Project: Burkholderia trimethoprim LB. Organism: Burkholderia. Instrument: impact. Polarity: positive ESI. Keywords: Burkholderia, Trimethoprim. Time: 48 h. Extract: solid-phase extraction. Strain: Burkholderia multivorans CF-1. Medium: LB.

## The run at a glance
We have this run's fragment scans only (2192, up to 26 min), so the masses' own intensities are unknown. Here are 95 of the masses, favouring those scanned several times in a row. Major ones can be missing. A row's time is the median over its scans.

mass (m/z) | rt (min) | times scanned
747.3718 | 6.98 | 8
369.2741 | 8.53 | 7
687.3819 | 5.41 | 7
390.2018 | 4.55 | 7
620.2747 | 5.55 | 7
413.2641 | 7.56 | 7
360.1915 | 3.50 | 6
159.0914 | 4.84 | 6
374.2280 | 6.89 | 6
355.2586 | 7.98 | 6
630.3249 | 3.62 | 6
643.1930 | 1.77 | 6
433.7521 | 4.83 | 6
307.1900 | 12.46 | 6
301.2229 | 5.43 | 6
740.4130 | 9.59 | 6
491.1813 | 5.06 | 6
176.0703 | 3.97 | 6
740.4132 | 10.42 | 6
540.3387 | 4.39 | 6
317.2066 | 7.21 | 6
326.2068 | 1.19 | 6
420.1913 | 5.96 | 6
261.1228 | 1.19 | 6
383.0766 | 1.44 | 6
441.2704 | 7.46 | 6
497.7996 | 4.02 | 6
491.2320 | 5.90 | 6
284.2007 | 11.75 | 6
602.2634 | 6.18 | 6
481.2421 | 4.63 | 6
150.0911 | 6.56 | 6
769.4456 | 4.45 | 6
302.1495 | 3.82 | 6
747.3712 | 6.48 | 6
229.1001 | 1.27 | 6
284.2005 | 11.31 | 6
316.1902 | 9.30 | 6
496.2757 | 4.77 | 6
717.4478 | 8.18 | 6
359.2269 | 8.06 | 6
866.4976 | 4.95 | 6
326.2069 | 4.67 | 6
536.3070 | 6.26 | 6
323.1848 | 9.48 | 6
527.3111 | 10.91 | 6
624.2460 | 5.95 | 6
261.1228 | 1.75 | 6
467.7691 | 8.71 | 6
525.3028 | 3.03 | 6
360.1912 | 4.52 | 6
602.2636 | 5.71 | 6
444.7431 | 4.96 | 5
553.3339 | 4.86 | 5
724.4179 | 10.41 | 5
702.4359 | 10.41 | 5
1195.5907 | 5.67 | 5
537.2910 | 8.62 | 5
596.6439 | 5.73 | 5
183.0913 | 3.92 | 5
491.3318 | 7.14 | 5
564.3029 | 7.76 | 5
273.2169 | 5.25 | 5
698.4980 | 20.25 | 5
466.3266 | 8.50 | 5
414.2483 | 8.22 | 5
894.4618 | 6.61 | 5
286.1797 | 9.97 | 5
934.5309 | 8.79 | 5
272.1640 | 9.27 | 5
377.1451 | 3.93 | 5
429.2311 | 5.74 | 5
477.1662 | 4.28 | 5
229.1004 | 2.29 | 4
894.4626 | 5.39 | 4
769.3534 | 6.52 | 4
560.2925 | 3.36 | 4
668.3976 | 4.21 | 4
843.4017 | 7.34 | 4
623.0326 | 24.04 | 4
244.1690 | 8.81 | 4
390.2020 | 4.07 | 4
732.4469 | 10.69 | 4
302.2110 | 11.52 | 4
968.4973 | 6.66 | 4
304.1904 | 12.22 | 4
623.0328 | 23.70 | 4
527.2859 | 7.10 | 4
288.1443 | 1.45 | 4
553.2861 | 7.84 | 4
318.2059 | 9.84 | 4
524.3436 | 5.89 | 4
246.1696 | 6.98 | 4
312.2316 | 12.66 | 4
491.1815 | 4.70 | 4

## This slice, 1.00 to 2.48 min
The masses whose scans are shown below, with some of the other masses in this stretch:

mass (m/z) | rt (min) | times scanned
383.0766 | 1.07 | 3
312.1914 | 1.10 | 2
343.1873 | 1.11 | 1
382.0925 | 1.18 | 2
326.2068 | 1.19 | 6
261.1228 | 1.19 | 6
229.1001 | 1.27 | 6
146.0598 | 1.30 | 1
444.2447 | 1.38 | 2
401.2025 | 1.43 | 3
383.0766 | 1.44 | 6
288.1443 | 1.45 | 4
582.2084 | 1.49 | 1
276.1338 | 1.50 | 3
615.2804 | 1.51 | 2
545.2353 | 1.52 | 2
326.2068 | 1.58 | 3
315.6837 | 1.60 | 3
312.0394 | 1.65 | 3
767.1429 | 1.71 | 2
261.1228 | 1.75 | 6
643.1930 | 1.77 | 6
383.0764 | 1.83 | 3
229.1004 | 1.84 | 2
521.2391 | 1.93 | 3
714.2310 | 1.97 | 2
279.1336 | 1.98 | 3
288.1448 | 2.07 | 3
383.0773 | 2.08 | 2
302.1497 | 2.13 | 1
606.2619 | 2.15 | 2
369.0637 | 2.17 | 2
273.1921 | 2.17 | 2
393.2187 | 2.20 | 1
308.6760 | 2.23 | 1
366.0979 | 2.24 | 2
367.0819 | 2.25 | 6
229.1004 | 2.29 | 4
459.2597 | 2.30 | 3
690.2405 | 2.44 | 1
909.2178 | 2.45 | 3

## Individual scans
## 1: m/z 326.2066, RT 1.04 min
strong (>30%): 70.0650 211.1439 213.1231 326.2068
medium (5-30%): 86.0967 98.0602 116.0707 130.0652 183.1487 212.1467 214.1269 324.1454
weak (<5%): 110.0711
Assigned ions: 213.1231 C10H17N2O3+, 211.1439 C11H19N2O2+, 183.1487 C10H19N2O+, 116.0707 C5H10NO2+, 86.0967 C5H12N+, 70.0650 C4H8N+. [M+H]+ of C16H27N3O4; a weak lead is Ile-Pro-Pro, CCC(C)C(N)C(=O)N1CCCC1C(=O)N1CCCC1C(=O)O or something close to it. (p = 0.55)

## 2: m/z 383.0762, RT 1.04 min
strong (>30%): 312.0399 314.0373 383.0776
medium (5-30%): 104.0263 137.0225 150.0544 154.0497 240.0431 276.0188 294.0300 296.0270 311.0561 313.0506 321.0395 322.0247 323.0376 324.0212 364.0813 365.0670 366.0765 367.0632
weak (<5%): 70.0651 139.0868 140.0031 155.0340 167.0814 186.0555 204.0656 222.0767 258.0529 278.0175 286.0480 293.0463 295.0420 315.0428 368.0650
Losses from the precursor: H2O to 365.0670. Peaks explained: 365.0670 C14H19Cl2N2O5+, 312.0399 C11H16Cl2NO5+, 311.0561 C11H17Cl2N2O4+, 294.0300 C11H14Cl2NO4+, 154.0497 C7H8NO3+, 104.0263 C4H7ClN+. [M+H]+ of C14H20Cl2N2O6; best candidate, uncertain: Bactobolin, CC(N)C(=O)NC1C2C(=C(O)CC(O)C2O)C(=O)OC1(C)C(Cl)Cl. (p = 0.68).
Possible structures for C14H20Cl2N2O6 [M+H]+ (probability):
- 0.68 Bactobolin, CC(N)C(=O)NC1C2C(=C(O)CC(O)C2O)C(=O)OC1(C)C(Cl)Cl
- 0.03 CC(N)C(=O)NC1C2C(=O)C(=O)C(O)C(O)C2COC1(C)C(Cl)Cl
- 0.29 not listed

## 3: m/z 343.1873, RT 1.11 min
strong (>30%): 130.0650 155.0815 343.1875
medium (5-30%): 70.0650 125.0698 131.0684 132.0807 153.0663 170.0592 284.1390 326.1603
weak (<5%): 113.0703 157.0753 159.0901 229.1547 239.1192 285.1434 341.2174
Losses from the precursor: NH3 to 326.1603. Fragment formulas: 284.1390 C16H18N3O2+, 155.0815 C7H11N2O2+, 153.0663 C7H9N2O2+, 130.0650 C9H8N+. [M+H]+ of C17H22N6O2; a weak lead is NC(N)=NCCCC1NC(=O)C(Cc2c[nH]c3ccccc23)NC1=O or something close to it. (p = 0.61)

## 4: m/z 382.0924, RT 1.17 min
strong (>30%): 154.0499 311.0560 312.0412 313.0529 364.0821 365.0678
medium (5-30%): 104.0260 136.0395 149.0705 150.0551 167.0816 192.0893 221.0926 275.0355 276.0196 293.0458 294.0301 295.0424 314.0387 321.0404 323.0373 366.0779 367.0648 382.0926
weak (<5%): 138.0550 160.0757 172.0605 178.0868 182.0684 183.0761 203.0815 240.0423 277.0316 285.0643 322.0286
Losses from the precursor: H2O to 364.0821. Small ions: 167.0816 C8H11N2O2+, 154.0499 C7H8NO3+. Formula: undetermined. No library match.

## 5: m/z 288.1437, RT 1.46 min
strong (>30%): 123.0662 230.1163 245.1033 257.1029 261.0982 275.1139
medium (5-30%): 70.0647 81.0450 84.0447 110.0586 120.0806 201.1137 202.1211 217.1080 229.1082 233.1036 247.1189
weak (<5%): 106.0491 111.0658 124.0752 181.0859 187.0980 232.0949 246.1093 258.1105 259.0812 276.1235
Losses from the precursor: CH5N to 257.1029. Small ions: 123.0662 C5H7N4+, 120.0806 C8H10N+, 84.0447 C4H6NO+, 81.0450 C4H5N2+, 70.0647 C4H8N+. Formula: undetermined. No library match.

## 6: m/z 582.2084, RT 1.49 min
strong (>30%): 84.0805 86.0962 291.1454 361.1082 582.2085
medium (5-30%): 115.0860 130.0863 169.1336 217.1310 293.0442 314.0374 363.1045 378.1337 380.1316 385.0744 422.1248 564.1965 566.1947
Small ions: 169.1336 C9H17N2O+, 130.0863 C6H12NO2+, 115.0860 C5H11N2O+, 86.0962 C5H12N+, 84.0805 C5H10N+. Possible markers: 86.0962 (leucine or isoleucine immonium), 84.0805 (lysine or pipecolate immonium). Formula: undetermined. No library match.

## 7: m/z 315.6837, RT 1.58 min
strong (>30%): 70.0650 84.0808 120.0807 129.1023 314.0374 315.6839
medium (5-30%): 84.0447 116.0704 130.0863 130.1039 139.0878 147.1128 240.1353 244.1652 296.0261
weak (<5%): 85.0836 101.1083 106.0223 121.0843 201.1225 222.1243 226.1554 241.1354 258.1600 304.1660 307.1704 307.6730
Small ions: 84.0808 C5H10N+, 84.0447 C4H6NO+, 70.0650 C4H8N+. Possible markers: 84.0808 (lysine or pipecolate immonium), 70.0650 (proline immonium). Formula: undetermined. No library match.

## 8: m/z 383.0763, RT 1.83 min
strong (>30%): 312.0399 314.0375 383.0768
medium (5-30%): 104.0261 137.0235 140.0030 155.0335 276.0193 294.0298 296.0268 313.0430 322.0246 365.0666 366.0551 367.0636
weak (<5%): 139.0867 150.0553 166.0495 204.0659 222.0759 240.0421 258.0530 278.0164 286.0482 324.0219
Losses from the precursor: H2O to 365.0666. Peaks explained: 365.0666 C14H19Cl2N2O5+, 312.0399 C11H16Cl2NO5+, 294.0298 C11H14Cl2NO4+. Likely Bactobolin, CC(N)C(=O)NC1C2C(=C(O)CC(O)C2O)C(=O)OC1(C)C(Cl)Cl (C14H20Cl2N2O6, [M+H]+). (p = 0.71).
Possible structures for C14H20Cl2N2O6 [M+H]+ (probability):
- 0.71 Bactobolin, CC(N)C(=O)NC1C2C(=C(O)CC(O)C2O)C(=O)OC1(C)C(Cl)Cl
- 0.03 CC(N)C(=O)NC1C2C(=O)C(=O)C(O)C(O)C2COC1(C)C(Cl)Cl
- 0.26 not listed

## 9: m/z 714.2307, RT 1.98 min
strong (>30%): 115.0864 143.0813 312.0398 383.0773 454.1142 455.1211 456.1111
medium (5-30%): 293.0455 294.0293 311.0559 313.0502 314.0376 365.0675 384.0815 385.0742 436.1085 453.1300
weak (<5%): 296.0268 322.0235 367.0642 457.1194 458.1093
Small ions: 143.0813 C6H11N2O2+, 115.0864 C5H11N2O+. Formula: undetermined. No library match.

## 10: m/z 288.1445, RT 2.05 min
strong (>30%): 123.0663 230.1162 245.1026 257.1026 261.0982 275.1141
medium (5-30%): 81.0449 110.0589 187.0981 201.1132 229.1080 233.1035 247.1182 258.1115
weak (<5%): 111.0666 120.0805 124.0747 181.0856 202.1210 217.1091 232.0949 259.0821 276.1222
Losses from the precursor: CH5N to 257.1026. Small ions: 123.0663 C5H7N4+, 81.0449 C4H5N2+. Formula: undetermined. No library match.

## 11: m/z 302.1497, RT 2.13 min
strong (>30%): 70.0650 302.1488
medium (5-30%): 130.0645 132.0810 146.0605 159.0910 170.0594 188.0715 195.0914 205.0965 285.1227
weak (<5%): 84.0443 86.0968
Losses from the precursor: NH3 to 285.1227. Fragment formulas: 285.1227 C16H17N2O3+, 205.0965 C11H13N2O2+, 195.0914 C13H11N2+, 170.0594 C11H8NO+, 159.0910 C10H11N2+, 70.0650 C4H8N+. [M+H]+ of C16H19N3O3; a weak lead is prolyltryptophan, O=C(O)C(Cc1c[nH]c2ccccc12)NC(=O)C1CCCN1 or something close to it. (p = 0.68)

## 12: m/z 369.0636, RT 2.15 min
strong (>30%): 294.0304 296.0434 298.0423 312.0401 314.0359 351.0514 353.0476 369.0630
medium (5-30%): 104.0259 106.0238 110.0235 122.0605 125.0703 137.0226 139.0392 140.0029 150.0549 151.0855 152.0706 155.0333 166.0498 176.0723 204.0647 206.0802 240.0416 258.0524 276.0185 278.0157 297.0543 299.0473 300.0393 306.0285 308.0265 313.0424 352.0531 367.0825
Small ions: 152.0706 C8H10NO2+, 139.0392 C7H7O3+, 125.0703 C6H9N2O+, 110.0235 C5H4NO2+. Formula: undetermined. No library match.

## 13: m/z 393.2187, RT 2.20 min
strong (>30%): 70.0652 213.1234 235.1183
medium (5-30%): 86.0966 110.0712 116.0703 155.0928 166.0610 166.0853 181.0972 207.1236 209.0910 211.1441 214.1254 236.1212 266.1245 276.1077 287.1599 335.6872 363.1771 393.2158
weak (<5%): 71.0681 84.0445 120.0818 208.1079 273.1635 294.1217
Small ions: 155.0928 C6H11N4O+, 116.0703 C5H10NO2+, 110.0712 C5H8N3+, 86.0966 C5H12N+, 70.0652 C4H8N+. Possible markers: 110.0712 (histidine immonium), 70.0652 (proline immonium). Formula: undetermined. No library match.

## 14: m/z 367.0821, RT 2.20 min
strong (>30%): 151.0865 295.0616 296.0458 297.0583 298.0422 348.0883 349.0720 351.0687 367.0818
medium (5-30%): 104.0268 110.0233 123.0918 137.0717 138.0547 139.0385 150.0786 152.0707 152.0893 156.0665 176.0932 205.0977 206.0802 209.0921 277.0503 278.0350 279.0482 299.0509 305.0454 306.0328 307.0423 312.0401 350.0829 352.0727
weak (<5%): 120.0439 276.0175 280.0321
Losses from the precursor: H2O to 349.0720. C14H21Cl2N2O5+; most likely C14H20Cl2N2O5 as [M+H]+. No structure assigned. A better scan would help confirm this. (p = 0.91).
Possible structures for C14H20Cl2N2O5 [M+H]+ (probability):
- 0.42 CC(N)C(=O)NC1C2CC(O)CC(O)=C2C(=O)OC1(C)C(Cl)Cl
- 0.16 CC(N)C(=O)NC1C2C(=C(O)CCC2O)C(=O)OC1(C)C(Cl)Cl
- 0.42 not listed

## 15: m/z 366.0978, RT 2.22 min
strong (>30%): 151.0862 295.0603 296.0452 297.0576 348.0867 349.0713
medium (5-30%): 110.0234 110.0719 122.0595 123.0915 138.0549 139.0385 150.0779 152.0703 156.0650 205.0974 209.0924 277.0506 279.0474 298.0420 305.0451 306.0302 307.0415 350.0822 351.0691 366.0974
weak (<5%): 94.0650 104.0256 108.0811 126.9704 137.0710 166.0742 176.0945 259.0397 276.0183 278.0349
Losses from the precursor: NH3 to 349.0713, H2O to 348.0867. Ion formula probably C14H22Cl2N3O4+. (p = 0.51)

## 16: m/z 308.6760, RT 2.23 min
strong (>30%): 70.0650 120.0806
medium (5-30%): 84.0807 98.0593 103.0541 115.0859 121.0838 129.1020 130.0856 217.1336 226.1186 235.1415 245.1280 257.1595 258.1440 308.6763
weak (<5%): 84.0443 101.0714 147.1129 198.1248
Small ions: 103.0541 C8H7+, 84.0807 C5H10N+, 70.0650 C4H8N+. Possible markers: 70.0650 (proline immonium). Formula: undetermined. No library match.

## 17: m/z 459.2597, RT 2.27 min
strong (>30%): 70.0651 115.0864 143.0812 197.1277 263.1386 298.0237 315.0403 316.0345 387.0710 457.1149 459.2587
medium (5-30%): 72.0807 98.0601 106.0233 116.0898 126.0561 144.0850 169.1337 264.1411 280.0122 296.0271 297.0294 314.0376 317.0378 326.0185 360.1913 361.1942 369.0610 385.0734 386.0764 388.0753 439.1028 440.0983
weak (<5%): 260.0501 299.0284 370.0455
Fragment formulas: 143.0812 C6H11N2O2+, 115.0864 C5H11N2O+. C24H35N4O5+; most likely C24H34N4O5 as [M+H]+. No structure assigned.

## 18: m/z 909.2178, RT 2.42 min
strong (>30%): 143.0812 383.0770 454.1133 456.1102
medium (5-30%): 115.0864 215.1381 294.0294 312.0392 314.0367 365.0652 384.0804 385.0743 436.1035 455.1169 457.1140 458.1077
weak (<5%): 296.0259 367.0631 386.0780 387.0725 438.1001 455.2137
Small ions: 143.0812 C6H11N2O2+, 115.0864 C5H11N2O+. Formula: undetermined. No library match.

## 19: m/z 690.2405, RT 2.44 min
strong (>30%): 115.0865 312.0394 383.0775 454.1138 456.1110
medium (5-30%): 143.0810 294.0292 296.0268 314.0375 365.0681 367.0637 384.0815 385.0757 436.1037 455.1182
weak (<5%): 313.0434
Small ions: 143.0810 C6H11N2O2+, 115.0865 C5H11N2O+. Formula: undetermined. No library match.

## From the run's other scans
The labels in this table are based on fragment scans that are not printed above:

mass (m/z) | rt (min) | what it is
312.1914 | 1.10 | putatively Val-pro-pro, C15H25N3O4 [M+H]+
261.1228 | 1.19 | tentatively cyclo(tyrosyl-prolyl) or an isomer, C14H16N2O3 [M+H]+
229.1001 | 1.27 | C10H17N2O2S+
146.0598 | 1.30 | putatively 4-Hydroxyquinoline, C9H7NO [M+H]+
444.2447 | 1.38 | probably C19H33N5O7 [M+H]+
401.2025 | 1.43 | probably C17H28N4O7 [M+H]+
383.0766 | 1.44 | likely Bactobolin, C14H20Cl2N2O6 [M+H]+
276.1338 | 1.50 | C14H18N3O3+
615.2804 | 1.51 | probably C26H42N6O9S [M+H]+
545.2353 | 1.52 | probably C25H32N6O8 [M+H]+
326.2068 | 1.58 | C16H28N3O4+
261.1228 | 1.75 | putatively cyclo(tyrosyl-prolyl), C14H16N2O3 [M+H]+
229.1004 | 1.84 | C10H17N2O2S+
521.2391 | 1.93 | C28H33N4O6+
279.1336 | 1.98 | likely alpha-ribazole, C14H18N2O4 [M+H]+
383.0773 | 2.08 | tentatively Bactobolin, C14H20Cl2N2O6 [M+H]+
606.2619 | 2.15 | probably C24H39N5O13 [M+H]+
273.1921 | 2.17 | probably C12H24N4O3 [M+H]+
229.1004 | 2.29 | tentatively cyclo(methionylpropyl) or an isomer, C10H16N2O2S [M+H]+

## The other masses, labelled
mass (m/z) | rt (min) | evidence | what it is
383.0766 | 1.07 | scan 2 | tentatively Bactobolin, C14H20Cl2N2O6 [M+H]+
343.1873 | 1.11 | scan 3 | tentatively NC(N)=NCCCC1NC(=O)C(Cc2c[nH]c3ccccc23)NC1=O or an isomer, C17H22N6O2 [M+H]+
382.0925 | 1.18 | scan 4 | unassigned
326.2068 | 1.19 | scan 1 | tentatively Ile-Pro-Pro or an isomer, C16H27N3O4 [M+H]+
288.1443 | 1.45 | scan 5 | unassigned
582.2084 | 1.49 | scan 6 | unassigned
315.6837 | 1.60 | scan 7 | unassigned
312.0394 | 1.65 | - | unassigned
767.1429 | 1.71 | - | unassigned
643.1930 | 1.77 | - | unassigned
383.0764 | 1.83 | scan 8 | likely Bactobolin, C14H20Cl2N2O6 [M+H]+
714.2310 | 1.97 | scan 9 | unassigned
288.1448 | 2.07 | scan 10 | unassigned
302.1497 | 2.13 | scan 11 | tentatively prolyltryptophan or an isomer, C16H19N3O3 [M+H]+
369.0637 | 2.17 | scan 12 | unassigned
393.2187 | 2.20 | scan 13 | unassigned
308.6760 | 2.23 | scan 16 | unassigned
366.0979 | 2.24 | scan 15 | tentatively C14H22Cl2N3O4+
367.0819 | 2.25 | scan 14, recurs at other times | probably C14H20Cl2N2O5 [M+H]+ (perhaps background, or a peak's tail)
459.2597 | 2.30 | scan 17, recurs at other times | probably C24H34N4O5 [M+H]+ (perhaps background, or a peak's tail)
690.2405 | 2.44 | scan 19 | unassigned
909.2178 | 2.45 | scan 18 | unassigned